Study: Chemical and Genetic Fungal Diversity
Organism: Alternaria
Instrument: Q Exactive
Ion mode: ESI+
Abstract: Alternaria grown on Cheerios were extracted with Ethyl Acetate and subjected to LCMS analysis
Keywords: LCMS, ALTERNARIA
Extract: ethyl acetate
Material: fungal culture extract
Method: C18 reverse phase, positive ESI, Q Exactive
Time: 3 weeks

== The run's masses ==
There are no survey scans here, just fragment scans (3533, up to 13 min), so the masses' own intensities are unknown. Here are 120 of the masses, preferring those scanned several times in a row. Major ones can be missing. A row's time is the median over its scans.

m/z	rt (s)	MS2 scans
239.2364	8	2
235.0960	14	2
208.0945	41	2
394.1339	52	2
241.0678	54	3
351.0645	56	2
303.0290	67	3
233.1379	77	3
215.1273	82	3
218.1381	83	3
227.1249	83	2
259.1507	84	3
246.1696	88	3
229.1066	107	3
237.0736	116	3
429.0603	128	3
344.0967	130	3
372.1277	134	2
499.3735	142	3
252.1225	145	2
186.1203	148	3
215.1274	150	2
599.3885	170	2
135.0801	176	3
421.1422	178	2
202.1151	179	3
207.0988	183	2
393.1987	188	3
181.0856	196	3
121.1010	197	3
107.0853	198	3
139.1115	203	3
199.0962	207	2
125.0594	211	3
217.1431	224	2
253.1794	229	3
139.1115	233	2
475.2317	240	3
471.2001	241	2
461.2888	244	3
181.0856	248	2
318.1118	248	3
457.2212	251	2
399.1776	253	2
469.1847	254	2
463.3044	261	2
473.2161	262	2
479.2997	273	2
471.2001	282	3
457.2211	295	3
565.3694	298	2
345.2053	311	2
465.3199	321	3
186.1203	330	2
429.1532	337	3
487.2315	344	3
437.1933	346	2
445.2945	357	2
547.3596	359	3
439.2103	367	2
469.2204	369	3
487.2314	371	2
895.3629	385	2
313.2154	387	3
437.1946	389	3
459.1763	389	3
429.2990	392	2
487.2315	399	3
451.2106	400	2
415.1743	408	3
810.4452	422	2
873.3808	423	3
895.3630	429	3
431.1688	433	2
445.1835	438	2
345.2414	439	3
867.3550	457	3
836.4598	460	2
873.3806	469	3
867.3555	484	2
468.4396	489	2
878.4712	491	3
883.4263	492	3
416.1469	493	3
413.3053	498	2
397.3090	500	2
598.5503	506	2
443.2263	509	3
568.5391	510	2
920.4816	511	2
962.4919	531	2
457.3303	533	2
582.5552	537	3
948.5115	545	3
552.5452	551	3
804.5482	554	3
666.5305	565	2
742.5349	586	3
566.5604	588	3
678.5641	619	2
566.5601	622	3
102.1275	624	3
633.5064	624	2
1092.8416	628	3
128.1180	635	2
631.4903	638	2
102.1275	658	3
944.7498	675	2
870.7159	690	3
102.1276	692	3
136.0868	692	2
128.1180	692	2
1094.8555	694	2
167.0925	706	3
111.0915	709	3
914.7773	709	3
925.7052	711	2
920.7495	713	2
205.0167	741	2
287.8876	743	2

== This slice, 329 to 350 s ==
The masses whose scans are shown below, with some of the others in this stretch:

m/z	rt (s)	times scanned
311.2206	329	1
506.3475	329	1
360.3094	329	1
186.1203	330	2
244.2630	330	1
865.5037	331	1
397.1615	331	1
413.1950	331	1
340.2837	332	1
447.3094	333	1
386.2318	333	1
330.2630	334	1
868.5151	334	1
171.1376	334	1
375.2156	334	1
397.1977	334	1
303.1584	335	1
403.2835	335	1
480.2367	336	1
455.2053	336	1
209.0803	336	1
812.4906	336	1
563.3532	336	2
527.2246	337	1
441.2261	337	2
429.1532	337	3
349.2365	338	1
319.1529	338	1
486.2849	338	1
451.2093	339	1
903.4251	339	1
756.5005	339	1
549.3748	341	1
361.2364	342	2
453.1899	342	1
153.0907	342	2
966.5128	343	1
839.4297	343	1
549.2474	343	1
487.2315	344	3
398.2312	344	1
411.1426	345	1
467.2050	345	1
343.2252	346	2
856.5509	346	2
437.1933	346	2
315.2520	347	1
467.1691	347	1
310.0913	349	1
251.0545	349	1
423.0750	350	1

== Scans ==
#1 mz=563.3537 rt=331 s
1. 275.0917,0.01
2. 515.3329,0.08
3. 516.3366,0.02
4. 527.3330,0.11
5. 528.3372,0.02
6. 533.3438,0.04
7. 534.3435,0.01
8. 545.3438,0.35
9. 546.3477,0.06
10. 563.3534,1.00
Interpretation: Ion C30H52NaO8+, likely [M+Na]+ of C30H52O8; structure open. Class: Prenol lipids.
Peaks:
275.0917 = C15H15O5+
515.3329 = C29H48NaO6+ (loss of CH4O2)
533.3438 = C29H50NaO7+ (loss of CH2O)
545.3438 = C30H50NaO7+ (loss of H2O)
563.3534 = precursor

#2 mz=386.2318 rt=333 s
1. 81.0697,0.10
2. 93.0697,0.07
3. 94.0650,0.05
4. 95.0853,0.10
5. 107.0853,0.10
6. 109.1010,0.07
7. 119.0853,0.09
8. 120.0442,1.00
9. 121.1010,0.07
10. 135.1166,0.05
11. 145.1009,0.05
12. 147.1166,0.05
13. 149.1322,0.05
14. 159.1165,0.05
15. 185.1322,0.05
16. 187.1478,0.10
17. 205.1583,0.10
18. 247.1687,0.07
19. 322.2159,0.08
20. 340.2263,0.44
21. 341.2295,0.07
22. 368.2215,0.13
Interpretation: Ion C23H32NO4+, likely [M+H]+ of C23H31NO4; structure open.
Peaks:
81.0697 = C6H9+
93.0697 = C7H9+
94.0650 = C6H8N+
95.0853 = C7H11+
107.0853 = C8H11+
109.1010 = C8H13+
119.0853 = C9H11+
120.0442 = C7H6NO+
135.1166 = C10H15+
145.1009 = C11H13+
147.1166 = C11H15+
149.1322 = C11H17+
159.1165 = C12H15+
185.1322 = C14H17+
187.1478 = C14H19+
205.1583 = C14H21O+
247.1687 = C16H23O2+
322.2159 = C22H28NO+ (loss of CH2O2 + H2O)
340.2263 = C22H30NO2+ (loss of CH2O2)
368.2215 = C23H30NO3+ (loss of H2O)

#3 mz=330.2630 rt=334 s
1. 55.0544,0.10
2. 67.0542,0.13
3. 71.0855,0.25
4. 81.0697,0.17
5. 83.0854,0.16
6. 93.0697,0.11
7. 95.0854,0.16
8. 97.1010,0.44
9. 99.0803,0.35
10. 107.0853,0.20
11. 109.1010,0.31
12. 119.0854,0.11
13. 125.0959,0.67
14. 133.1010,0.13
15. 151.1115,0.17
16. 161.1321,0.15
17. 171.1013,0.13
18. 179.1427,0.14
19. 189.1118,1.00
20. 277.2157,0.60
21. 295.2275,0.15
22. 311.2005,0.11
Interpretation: Ion C18H36NO4+, likely [M+NH4]+ of C18H32O4; structure open.
Peaks:
55.0544 = C4H7+
67.0542 = C5H7+
71.0855 = C5H11+
81.0697 = C6H9+
83.0854 = C6H11+
93.0697 = C7H9+
95.0854 = C7H11+
97.1010 = C7H13+
99.0803 = C6H11O+
107.0853 = C8H11+
109.1010 = C8H13+
119.0854 = C9H11+
125.0959 = C8H13O+
133.1010 = C10H13+
151.1115 = C10H15O+
161.1321 = C12H17+
171.1013 = C9H15O3+
179.1427 = C12H19O+
189.1118 = C9H17O4+
277.2157 = C18H29O2+ (loss of 2 H2O + NH3)

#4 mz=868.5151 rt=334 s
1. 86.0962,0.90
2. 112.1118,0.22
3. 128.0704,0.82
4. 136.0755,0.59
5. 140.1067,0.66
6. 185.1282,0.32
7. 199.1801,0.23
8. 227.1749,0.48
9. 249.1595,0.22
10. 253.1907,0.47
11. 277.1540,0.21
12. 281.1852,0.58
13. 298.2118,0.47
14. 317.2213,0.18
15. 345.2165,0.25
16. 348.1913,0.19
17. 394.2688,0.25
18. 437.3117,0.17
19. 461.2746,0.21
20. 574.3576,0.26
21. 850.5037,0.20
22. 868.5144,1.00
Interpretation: Neutral losses: H2O to 850.5037. Small ions: 140.1067 C8H14NO+, 136.0755 C8H10NO+, 128.0704 C6H10NO2+, 112.1118 C7H14N+, 86.0962 C5H12N+. Often a marker: 136.0755 (tyrosine immonium), 86.0962 (leucine or isoleucine immonium); isomers are possible.

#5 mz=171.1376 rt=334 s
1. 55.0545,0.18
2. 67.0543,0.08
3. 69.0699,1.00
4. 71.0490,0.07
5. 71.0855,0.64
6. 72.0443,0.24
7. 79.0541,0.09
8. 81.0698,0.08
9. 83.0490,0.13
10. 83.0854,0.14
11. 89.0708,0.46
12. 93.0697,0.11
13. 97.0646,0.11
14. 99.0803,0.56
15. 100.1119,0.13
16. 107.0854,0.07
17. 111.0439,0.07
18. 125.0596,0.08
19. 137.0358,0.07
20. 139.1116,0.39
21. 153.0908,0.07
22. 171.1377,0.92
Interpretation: Ion C10H19O2+, likely [M+H]+ of C10H18O2; structure open.
Peaks:
55.0545 = C4H7+
67.0543 = C5H7+
69.0699 = C5H9+
71.0490 = C4H7O+
71.0855 = C5H11+
79.0541 = C6H7+
81.0698 = C6H9+ (loss of C4H10O2)
83.0490 = C5H7O+ (loss of C5H12O)
83.0854 = C6H11+ (loss of C4H8O2)
93.0697 = C7H9+
97.0646 = C6H9O+ (loss of C4H10O)
99.0803 = C6H11O+ (loss of C4H8O)
107.0854 = C8H11+
139.1116 = C9H15O+ (loss of CH4O)
171.1377 = precursor

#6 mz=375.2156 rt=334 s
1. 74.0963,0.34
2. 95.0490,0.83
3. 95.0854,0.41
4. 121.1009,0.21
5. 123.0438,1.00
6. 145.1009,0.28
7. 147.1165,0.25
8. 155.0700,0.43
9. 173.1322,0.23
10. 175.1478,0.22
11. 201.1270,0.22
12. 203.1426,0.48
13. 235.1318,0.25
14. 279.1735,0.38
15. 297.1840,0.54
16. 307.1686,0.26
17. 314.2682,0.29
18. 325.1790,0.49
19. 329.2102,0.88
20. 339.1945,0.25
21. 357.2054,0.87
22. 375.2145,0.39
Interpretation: Ion C22H31O5+, likely [M+H]+ of C22H30O5; structure open.
Peaks:
95.0490 = C6H7O+
95.0854 = C7H11+
123.0438 = C7H7O2+
145.1009 = C11H13+
147.1165 = C11H15+
155.0700 = C8H11O3+
173.1322 = C13H17+
175.1478 = C13H19+
201.1270 = C14H17O+
203.1426 = C14H19O+
235.1318 = C14H19O3+
279.1735 = C20H23O+
297.1840 = C20H25O2+ (loss of C2H6O3)
307.1686 = C21H23O2+
325.1790 = C21H25O3+
329.2102 = C21H29O3+ (loss of CH2O2)
339.1945 = C22H27O3+ (loss of 2 H2O)
357.2054 = C22H29O4+ (loss of H2O)
375.2145 = precursor

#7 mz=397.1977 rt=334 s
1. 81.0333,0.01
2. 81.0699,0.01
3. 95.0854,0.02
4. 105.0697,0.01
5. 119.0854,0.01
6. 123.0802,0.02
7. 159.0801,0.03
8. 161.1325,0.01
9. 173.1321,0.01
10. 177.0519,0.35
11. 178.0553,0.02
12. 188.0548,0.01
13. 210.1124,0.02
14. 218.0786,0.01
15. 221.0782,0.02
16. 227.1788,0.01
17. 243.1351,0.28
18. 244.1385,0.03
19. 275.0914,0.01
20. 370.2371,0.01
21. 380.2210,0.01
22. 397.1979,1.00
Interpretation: Comes out with scan 6, and the two masses fit one molecule, C22H30O5, as [M+H]+ there and [M+Na]+ here. The ion is then C22H30NaO5+.
Peaks:
95.0854 = C7H11+
123.0802 = C8H11O+
159.0801 = C11H11O+
177.0519 = C8H10NaO3+
221.0782 = C10H14NaO4+
243.1351 = C14H20NaO2+
397.1979 = precursor

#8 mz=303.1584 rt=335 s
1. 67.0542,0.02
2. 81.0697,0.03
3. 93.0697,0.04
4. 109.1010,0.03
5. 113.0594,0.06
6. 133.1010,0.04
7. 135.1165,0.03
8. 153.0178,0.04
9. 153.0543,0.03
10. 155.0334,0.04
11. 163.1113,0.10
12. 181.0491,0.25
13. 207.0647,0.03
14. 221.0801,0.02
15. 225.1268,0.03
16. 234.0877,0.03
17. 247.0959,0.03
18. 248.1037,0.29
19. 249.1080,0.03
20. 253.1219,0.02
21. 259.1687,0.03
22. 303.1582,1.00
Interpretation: The ion is C18H23O4+.
Peaks:
67.0542 = C5H7+
81.0697 = C6H9+
93.0697 = C7H9+
109.1010 = C8H13+
113.0594 = C6H9O2+
133.1010 = C10H13+
135.1165 = C10H15+
153.0178 = C7H5O4+
153.0543 = C8H9O3+
155.0334 = C7H7O4+
163.1113 = C11H15O+
181.0491 = C9H9O4+
207.0647 = C11H11O4+ (loss of C7H12)
221.0801 = C12H13O4+ (loss of C6H10)
225.1268 = C16H17O+ (loss of C2H6O3)
234.0877 = C13H14O4+•
247.0959 = C14H15O4+ (loss of C4H8)
248.1037 = C14H16O4+•
253.1219 = C17H17O2+
259.1687 = C17H23O2+ (loss of CO2)
303.1582 = precursor

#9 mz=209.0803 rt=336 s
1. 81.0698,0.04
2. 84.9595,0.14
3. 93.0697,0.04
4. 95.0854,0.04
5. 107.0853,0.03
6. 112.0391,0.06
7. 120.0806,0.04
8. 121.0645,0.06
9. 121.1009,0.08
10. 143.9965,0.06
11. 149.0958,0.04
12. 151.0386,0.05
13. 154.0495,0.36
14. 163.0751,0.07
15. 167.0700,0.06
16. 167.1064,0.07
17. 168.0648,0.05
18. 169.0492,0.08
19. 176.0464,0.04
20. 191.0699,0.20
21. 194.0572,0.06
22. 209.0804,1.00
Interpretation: Neutral losses: H2O to 191.0699, C2H2O to 167.0700, CH2O2 to 163.0751. Small ions: 169.0492 C8H9O4+, 168.0648 C8H10NO3+, 167.0700 C9H11O3+, 154.0495 C7H8NO3+, 149.0958 C10H13O+, 121.0645 C8H9O+, 107.0853 C8H11+, 95.0854 C7H11+, 93.0697 C7H9+, 81.0698 C6H9+.

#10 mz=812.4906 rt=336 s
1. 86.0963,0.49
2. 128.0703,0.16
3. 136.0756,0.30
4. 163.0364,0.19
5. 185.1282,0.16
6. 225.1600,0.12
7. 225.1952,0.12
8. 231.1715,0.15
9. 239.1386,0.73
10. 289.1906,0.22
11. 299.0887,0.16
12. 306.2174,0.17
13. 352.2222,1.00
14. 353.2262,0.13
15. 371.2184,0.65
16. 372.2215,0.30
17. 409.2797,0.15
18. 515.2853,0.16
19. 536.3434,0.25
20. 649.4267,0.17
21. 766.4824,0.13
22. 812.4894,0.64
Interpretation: Small ions: 136.0756 C8H10NO+, 128.0703 C6H10NO2+, 86.0963 C5H12N+. Often a marker: 136.0756 (tyrosine immonium), 86.0963 (leucine or isoleucine immonium); isomers are possible.

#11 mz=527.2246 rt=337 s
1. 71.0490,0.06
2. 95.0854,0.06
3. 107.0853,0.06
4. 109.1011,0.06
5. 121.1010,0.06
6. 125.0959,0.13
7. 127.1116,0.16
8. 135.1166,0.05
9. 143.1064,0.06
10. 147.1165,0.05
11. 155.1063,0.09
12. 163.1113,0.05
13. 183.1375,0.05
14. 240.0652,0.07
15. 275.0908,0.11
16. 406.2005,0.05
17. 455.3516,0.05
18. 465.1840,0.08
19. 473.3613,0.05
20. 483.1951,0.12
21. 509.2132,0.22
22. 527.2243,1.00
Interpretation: Ion C27H36NaO9+, likely [M+Na]+ of C27H36O9; structure open. A better scan would help confirm this.
Peaks:
71.0490 = C4H7O+
95.0854 = C7H11+
107.0853 = C8H11+
109.1011 = C8H13+
125.0959 = C8H13O+
127.1116 = C8H15O+
135.1166 = C10H15+
143.1064 = C8H15O2+
147.1165 = C11H15+
155.1063 = C9H15O2+
163.1113 = C11H15O+
183.1375 = C11H19O2+
275.0908 = C15H15O5+
509.2132 = C27H34NaO8+ (loss of H2O)
527.2243 = precursor

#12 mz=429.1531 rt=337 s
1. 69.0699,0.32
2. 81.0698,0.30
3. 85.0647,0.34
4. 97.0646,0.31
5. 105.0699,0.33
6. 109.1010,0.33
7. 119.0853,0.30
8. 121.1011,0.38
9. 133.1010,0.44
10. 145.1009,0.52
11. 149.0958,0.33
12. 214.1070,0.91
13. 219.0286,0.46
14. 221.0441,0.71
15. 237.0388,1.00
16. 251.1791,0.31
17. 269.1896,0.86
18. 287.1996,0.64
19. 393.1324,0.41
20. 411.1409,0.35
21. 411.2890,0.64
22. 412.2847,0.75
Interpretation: The ion is C23H25O8+.
Peaks:
69.0699 = C5H9+
81.0698 = C6H9+
85.0647 = C5H9O+
97.0646 = C6H9O+
105.0699 = C8H9+
109.1010 = C8H13+
119.0853 = C9H11+
133.1010 = C10H13+
145.1009 = C11H13+
149.0958 = C10H13O+
219.0286 = C11H7O5+
221.0441 = C11H9O5+
237.0388 = C11H9O6+
251.1791 = C19H23+
393.1324 = C23H21O6+ (loss of 2 H2O)

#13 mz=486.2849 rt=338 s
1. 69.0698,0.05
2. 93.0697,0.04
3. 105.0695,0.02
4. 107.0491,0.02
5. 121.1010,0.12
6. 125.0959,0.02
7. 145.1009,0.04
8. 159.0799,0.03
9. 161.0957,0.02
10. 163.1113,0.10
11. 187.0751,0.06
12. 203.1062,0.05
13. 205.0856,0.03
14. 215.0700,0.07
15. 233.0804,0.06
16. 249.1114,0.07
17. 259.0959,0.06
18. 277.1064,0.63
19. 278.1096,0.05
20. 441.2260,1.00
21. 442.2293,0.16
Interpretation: Ion C28H40NO6+, likely [M+NH4]+ of C28H36O6; structure open.
Peaks:
69.0698 = C5H9+
145.1009 = C11H13+
163.1113 = C11H15O+
187.0751 = C12H11O2+
203.1062 = C13H15O2+
215.0700 = C13H11O3+
233.0804 = C13H13O4+
249.1114 = C14H17O4+
259.0959 = C15H15O4+
277.1064 = C15H17O5+
441.2260 = C26H33O6+ (loss of C2H7N)

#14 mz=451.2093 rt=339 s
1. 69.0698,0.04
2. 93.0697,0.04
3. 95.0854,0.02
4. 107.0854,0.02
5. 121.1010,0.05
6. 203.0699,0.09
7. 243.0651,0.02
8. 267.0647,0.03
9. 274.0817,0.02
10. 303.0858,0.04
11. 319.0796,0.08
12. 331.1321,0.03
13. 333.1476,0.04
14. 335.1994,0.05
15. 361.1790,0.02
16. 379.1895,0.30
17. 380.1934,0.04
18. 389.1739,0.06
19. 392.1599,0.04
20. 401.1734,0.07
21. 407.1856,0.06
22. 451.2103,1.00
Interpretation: Reads as calcium adduct ion (CaC18H38N3O5Cl+).

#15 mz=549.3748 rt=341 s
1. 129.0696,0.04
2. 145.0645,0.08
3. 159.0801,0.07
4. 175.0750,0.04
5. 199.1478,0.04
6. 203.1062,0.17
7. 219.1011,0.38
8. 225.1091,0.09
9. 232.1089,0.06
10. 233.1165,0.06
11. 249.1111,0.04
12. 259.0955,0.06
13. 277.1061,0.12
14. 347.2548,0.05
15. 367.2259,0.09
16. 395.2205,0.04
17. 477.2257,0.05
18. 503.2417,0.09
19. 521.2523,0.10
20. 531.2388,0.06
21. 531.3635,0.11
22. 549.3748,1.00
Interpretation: Ion C30H54NaO7+, likely [M+Na]+ of C30H54O7; structure open.
Peaks:
129.0696 = C10H9+
145.0645 = C10H9O+
159.0801 = C11H11O+
175.0750 = C11H11O2+
199.1478 = C15H19+
203.1062 = C13H15O2+
219.1011 = C13H15O3+
225.1091 = C10H18NaO4+
232.1089 = C14H16O3+•
233.1165 = C14H17O3+
249.1111 = C14H17O4+
347.2548 = C20H36NaO3+
531.3635 = C30H52NaO6+ (loss of H2O)
549.3748 = precursor

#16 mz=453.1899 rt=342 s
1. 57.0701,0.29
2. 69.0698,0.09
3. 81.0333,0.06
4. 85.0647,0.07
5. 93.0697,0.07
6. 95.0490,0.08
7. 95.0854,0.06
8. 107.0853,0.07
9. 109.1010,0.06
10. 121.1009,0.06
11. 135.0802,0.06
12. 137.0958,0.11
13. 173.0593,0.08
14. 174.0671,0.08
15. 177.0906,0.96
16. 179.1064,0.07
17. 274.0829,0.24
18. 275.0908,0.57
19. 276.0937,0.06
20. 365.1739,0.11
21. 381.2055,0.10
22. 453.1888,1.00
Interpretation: The ion is C26H29O7+.
Peaks:
57.0701 = C4H9+
69.0698 = C5H9+
81.0333 = C5H5O+
85.0647 = C5H9O+
93.0697 = C7H9+
95.0490 = C6H7O+
95.0854 = C7H11+
107.0853 = C8H11+
109.1010 = C8H13+
135.0802 = C9H11O+
137.0958 = C9H13O+
173.0593 = C11H9O2+
177.0906 = C11H13O2+
179.1064 = C11H15O2+
274.0829 = C15H14O5+•
275.0908 = C15H15O5+
365.1739 = C23H25O4+ (loss of C3H4O3)
381.2055 = C24H29O4+ (loss of C2O3)
453.1888 = precursor

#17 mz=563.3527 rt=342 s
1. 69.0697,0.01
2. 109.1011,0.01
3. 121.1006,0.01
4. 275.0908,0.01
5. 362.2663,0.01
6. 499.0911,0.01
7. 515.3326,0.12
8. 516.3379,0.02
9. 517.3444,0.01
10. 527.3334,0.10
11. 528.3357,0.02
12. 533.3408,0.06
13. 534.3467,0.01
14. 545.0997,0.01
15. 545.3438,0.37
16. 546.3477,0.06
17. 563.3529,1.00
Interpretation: Ion C30H52NaO8+, likely [M+Na]+ of C30H52O8; structure open. Class: Prenol lipids.
Peaks:
515.3326 = C29H48NaO6+ (loss of CH4O2)
545.3438 = C30H50NaO7+ (loss of H2O)
563.3529 = precursor

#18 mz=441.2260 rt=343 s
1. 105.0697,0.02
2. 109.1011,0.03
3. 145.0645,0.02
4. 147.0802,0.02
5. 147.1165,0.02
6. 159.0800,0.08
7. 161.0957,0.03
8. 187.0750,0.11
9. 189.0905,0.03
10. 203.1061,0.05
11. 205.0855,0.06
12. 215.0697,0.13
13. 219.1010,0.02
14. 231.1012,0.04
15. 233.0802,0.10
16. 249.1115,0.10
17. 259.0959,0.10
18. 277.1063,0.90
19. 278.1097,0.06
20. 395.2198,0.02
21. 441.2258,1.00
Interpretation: The ion is C26H33O6+.
Peaks:
159.0800 = C11H11O+
187.0750 = C12H11O2+
203.1061 = C13H15O2+
205.0855 = C12H13O3+
215.0697 = C13H11O3+
231.1012 = C14H15O3+
233.0802 = C13H13O4+
249.1115 = C14H17O4+
259.0959 = C15H15O4+
277.1063 = C15H17O5+
441.2258 = precursor

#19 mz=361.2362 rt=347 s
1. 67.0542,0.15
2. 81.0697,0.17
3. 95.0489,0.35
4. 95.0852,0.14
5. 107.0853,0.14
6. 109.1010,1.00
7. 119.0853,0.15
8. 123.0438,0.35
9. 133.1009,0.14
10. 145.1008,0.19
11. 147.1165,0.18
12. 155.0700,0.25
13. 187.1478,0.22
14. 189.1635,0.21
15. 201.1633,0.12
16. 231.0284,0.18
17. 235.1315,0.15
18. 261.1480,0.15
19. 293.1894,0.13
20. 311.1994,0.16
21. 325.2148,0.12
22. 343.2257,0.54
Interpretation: The ion is C22H33O4+.
Peaks:
67.0542 = C5H7+
81.0697 = C6H9+
95.0489 = C6H7O+
95.0852 = C7H11+
107.0853 = C8H11+
109.1010 = C8H13+
119.0853 = C9H11+
123.0438 = C7H7O2+
133.1009 = C10H13+
145.1008 = C11H13+
147.1165 = C11H15+
155.0700 = C8H11O3+
187.1478 = C14H19+
189.1635 = C14H21+
201.1633 = C15H21+
235.1315 = C14H19O3+
261.1480 = C16H21O3+
293.1894 = C21H25O+
311.1994 = C21H27O2+
325.2148 = C22H29O2+ (loss of 2 H2O)
343.2257 = C22H31O3+ (loss of H2O)

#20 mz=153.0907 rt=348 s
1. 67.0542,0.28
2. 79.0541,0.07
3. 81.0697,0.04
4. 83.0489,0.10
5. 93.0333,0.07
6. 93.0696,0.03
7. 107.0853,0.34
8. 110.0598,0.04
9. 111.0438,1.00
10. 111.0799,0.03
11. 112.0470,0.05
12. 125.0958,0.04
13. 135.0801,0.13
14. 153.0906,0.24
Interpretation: The ion is C9H13O2+.
Peaks:
67.0542 = C5H7+ (loss of C4H6O2)
79.0541 = C6H7+ (loss of C3H6O2)
81.0697 = C6H9+ (loss of C3H4O2)
83.0489 = C5H7O+ (loss of C4H6O)
93.0333 = C6H5O+ (loss of C3H8O)
107.0853 = C8H11+ (loss of CH2O2)
111.0438 = C6H7O2+ (loss of C3H6)
125.0958 = C8H13O+ (loss of CO)
135.0801 = C9H11O+ (loss of H2O)
153.0906 = precursor

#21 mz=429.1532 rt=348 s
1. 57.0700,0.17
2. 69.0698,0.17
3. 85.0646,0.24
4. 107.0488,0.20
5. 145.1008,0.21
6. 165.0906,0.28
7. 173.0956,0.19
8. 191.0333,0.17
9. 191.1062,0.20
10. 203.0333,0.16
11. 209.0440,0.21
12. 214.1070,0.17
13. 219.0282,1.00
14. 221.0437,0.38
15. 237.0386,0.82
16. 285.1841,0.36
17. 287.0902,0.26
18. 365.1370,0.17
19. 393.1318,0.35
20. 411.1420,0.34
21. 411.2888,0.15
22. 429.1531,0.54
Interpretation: The ion is C23H25O8+.
Peaks:
57.0700 = C4H9+
69.0698 = C5H9+
85.0646 = C5H9O+
107.0488 = C7H7O+
145.1008 = C11H13+
165.0906 = C10H13O2+
173.0956 = C12H13O+
191.0333 = C10H7O4+
191.1062 = C12H15O2+
203.0333 = C11H7O4+
209.0440 = C10H9O5+
219.0282 = C11H7O5+
221.0437 = C11H9O5+
237.0386 = C11H9O6+
287.0902 = C16H15O5+
365.1370 = C22H21O5+ (loss of CH2O2 + H2O)
393.1318 = C23H21O6+ (loss of 2 H2O)
411.1420 = C23H23O7+ (loss of H2O)
429.1531 = precursor

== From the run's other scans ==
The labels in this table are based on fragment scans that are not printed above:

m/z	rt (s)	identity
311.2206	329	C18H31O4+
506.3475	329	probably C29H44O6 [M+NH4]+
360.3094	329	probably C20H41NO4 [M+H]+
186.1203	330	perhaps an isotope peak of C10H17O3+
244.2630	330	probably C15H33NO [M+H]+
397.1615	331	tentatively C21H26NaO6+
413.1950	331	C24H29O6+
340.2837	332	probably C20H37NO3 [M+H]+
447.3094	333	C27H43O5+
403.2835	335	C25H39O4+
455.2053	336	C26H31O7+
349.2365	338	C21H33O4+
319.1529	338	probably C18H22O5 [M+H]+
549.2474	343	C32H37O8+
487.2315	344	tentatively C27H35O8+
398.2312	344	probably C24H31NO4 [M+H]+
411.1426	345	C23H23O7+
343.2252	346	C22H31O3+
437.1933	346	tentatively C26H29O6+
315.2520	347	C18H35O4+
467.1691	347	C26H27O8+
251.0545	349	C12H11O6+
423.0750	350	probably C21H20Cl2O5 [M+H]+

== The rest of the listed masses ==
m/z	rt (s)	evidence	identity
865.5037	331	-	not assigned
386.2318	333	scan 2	probably C23H31NO4 [M+H]+
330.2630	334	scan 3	probably C18H32O4 [M+NH4]+
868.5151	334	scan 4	not assigned
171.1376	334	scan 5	probably C10H18O2 [M+H]+
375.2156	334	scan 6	probably C22H30O5 [M+H]+
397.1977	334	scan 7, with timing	probably [M+Na]+ of the molecule that gives 375.2156 (C22H30O5)
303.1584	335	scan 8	C18H23O4+
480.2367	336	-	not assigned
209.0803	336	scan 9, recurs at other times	not assigned (perhaps background, or a peak's tail)
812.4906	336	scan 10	not assigned
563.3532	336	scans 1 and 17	probably C30H52O8 [M+Na]+
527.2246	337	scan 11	probably C27H36O9 [M+Na]+
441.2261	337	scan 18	C26H33O6+
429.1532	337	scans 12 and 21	C23H25O8+
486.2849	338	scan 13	probably C28H36O6 [M+NH4]+
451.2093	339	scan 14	probably a calcium adduct ion
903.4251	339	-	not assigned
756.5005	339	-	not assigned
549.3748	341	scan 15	probably C30H54O7 [M+Na]+
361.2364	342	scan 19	C22H33O4+
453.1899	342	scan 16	C26H29O7+
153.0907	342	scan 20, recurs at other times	C9H13O2+ (perhaps background, or a peak's tail)
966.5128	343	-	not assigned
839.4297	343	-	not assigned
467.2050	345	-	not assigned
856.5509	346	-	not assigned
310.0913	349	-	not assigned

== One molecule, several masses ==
- At 334 s, 2 masses probably come from one molecule, C22H30O5: 375.2156 [M+H]+ and 397.1977 [M+Na]+.